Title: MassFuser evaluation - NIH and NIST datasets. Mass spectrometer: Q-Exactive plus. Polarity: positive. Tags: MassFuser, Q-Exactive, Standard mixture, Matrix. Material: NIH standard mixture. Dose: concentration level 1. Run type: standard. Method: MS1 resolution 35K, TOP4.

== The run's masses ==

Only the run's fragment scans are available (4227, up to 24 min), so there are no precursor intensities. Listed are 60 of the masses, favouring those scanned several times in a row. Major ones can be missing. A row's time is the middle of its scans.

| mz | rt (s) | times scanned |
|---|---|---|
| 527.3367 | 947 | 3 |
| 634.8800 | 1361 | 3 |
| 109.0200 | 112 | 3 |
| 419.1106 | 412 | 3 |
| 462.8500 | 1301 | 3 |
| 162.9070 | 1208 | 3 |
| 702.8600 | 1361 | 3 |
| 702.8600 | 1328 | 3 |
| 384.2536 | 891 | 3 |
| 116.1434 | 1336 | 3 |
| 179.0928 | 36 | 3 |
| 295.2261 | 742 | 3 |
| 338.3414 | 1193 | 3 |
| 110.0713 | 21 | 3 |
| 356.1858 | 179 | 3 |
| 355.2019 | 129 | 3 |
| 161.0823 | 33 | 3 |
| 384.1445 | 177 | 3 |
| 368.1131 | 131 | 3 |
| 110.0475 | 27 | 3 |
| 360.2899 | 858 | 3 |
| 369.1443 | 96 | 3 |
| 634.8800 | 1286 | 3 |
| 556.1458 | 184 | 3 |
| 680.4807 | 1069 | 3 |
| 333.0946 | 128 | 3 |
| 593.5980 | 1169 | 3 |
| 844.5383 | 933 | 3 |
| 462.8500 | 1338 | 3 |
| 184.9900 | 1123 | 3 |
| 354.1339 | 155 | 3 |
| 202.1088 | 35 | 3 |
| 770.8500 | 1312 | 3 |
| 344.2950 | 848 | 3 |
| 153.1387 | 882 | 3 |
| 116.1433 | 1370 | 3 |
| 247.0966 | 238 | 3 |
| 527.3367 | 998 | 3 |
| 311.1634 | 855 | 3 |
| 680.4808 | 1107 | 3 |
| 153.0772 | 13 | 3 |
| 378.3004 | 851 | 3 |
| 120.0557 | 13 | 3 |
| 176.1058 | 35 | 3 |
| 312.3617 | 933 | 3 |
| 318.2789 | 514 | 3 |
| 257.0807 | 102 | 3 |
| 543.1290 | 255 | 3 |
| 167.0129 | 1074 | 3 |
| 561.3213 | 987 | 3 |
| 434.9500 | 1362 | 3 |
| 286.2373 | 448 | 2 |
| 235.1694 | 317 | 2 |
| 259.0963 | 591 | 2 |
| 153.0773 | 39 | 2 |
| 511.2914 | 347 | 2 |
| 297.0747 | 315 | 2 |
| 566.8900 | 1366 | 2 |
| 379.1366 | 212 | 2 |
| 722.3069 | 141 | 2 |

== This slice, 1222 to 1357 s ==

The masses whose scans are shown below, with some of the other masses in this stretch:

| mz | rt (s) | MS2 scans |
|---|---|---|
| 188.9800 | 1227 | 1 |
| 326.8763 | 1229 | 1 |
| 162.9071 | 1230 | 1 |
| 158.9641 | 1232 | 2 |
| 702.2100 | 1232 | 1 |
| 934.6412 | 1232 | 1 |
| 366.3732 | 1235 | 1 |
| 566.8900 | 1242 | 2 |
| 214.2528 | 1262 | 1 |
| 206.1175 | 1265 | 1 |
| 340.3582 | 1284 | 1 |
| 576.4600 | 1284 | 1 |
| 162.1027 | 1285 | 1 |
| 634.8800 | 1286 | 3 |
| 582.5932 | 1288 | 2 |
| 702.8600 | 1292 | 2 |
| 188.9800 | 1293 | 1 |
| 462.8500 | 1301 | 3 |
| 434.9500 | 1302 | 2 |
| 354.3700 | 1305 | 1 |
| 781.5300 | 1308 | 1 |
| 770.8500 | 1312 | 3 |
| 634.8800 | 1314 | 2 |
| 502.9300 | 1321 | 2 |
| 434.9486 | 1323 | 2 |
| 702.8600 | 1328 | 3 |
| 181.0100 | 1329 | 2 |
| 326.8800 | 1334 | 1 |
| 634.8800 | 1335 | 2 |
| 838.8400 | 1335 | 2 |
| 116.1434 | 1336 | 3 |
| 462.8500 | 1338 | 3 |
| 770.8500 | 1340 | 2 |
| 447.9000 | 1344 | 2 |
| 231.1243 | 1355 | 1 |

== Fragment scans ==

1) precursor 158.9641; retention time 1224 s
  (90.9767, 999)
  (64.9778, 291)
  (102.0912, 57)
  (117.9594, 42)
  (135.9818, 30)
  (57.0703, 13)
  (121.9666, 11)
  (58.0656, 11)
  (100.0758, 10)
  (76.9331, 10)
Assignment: Likely salt cluster ion.

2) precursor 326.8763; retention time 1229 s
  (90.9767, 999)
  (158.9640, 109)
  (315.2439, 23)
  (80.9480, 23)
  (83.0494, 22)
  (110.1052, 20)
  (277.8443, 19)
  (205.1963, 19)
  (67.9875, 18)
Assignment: Likely inorganic or metal-containing ion.

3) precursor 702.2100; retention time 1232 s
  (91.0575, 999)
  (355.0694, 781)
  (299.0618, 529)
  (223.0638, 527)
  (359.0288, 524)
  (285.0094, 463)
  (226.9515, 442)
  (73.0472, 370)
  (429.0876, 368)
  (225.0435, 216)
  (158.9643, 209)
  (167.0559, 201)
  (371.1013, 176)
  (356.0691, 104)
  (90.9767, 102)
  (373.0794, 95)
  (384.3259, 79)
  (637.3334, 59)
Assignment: Likely siloxane background ion.

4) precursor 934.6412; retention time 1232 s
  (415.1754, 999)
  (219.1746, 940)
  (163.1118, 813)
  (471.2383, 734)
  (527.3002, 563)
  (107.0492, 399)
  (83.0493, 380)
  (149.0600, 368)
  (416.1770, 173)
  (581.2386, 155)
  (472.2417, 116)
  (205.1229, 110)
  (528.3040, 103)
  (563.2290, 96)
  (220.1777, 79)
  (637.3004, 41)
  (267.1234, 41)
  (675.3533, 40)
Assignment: Tentatively CC(C)(C)c1cc(CCC(=O)OCC(CO)(COC(=O)CCc2cc(C(C)(C)C)c(O)c(C(C)(C)C)c2)COC(=O)CCc2cc(C(C)(C)C)c(O)c(C(C)(C)C)c2)cc(C(C)(C)C)c1O (C56H84O10, [M+NH4]+).
Candidates for C56H84O10 [M+NH4]+, with the chance of each: CC(C)(C)c1cc(CCC(=O)OCC(CO)(COC(=O)CCc2cc(C(C)(C)C)c(O)c(C(C)(C)C)c2)COC(=O)CCc2cc(C(C)(C)C)c(O)c(C(C)(C)C)c2)cc(C(C)(C)C)c1O: 67% | none of these: 33%
Annotated peaks: 83.0493 C5H7O+ | 107.0492 C7H7O+ | 149.0600 C9H9O2+ | 163.1118 C11H15O+ | 205.1229 C13H17O2+ | 219.1746 C15H23O+ | 267.1234 C14H19O5+ | 415.1754 C23H27O7+ | 471.2383 C27H35O7+ | 527.3002 C31H43O7+ | 581.2386 C32H37O10+ | 637.3004 C36H45O10+

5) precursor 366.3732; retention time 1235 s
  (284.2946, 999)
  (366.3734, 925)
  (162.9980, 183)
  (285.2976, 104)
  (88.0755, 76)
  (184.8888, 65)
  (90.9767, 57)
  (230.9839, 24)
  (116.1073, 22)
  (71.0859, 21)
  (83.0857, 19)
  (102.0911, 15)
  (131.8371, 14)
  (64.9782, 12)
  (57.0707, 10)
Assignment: Likely N-cyclohexyloctadecanamide, CCCCCCCCCCCCCCCCCC(=O)NC1CCCCC1 or a close isomer (C24H47NO, [M+H]+).
Annotated peaks: 88.0755 C4H10NO+ | 284.2946 C18H38NO+ (loss of C6H10) | 366.3734 C24H48NO+ (precursor)

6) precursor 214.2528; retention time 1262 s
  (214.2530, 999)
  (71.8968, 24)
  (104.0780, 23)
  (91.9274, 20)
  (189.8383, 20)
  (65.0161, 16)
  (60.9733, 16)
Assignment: Ion formula probably C14H32N+.

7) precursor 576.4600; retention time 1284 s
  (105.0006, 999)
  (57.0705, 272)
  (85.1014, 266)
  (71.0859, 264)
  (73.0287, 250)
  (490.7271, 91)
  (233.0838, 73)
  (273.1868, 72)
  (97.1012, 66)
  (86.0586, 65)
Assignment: By mass alone: 97.1012 C7H13+, 85.1014 C6H13+, 73.0287 C3H5O2+, 71.0859 C5H11+, 57.0705 C4H9+.

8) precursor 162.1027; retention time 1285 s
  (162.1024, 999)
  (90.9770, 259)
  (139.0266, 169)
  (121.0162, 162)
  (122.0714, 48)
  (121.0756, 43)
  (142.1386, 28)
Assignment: Ion formula probably C9H12N3+. The call may need more than this one scan.

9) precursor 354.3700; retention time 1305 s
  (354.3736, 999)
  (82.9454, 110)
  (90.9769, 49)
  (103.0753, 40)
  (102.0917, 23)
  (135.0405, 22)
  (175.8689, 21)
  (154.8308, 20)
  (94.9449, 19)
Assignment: By mass alone: 103.0753 C5H11O2+, 102.0917 C5H12NO+.

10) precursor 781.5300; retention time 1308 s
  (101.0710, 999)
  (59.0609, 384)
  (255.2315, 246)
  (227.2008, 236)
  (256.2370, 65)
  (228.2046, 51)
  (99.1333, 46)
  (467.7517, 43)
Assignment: By mass alone: 101.0710 C4H9N2O+, 59.0609 C2H7N2+.

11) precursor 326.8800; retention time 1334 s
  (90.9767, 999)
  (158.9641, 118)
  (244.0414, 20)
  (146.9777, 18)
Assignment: Likely inorganic or metal-containing ion.

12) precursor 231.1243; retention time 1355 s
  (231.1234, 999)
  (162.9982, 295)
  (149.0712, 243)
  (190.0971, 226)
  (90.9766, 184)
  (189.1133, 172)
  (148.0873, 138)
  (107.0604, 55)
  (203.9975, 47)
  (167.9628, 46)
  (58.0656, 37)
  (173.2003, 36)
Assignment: Ion formula probably C12H15N4O+. The call may need more than this one scan.
Annotated peaks: 58.0656 C3H8N+ | 107.0604 C6H7N2+ | 148.0873 C8H10N3+ (loss of C4H5NO) | 149.0712 C8H9N2O+ (loss of C4H6N2) | 189.1133 C10H13N4+ (loss of C2H2O) | 190.0971 C10H12N3O+ (loss of C2H3N) | 231.1234 C12H15N4O+ (precursor)

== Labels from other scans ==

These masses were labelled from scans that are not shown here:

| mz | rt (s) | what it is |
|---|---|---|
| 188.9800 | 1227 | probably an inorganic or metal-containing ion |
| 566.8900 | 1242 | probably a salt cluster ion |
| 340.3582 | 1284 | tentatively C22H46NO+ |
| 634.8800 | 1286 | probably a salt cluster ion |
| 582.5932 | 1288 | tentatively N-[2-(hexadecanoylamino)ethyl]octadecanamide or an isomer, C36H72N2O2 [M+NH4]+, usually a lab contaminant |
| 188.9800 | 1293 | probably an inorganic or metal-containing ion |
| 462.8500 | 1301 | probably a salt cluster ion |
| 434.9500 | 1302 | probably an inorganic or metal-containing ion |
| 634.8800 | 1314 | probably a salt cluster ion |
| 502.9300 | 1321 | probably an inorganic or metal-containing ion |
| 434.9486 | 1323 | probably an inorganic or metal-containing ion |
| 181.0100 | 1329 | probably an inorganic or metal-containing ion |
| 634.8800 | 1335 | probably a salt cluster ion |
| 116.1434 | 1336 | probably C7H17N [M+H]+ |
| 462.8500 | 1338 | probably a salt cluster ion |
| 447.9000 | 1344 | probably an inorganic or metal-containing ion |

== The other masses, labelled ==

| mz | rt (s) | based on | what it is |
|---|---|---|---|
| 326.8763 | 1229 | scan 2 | probably an inorganic or metal-containing ion |
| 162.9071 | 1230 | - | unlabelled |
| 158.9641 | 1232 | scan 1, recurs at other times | probably a salt cluster ion (perhaps background, or a peak's tail) |
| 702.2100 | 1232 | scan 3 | probably a siloxane background ion |
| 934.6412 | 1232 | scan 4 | tentatively CC(C)(C)c1cc(CCC(=O)OCC(CO)(COC(=O)CCc2cc(C(C)(C)C)c(O)c(C(C)(C)C)c2)COC(=O)CCc2cc(C(C)(C)C)c(O)c(C(C)(C)C)c2)cc(C(C)(C)C)c1O, C56H84O10 [M+NH4]+, usually a lab contaminant |
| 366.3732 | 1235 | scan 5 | likely N-cyclohexyloctadecanamide or an isomer, C24H47NO [M+H]+, usually a lab contaminant |
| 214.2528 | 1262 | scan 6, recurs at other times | tentatively C14H32N+ (perhaps background, or a peak's tail) |
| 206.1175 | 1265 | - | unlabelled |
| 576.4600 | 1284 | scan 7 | unlabelled |
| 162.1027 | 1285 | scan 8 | tentatively C9H12N3+ |
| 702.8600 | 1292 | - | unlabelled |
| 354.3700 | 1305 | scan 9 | unlabelled |
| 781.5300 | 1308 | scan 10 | unlabelled |
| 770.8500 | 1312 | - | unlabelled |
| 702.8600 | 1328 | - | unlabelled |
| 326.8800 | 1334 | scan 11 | probably an inorganic or metal-containing ion |
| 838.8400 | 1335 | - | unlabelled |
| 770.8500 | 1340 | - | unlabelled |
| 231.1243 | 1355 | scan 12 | tentatively C12H15N4O+ |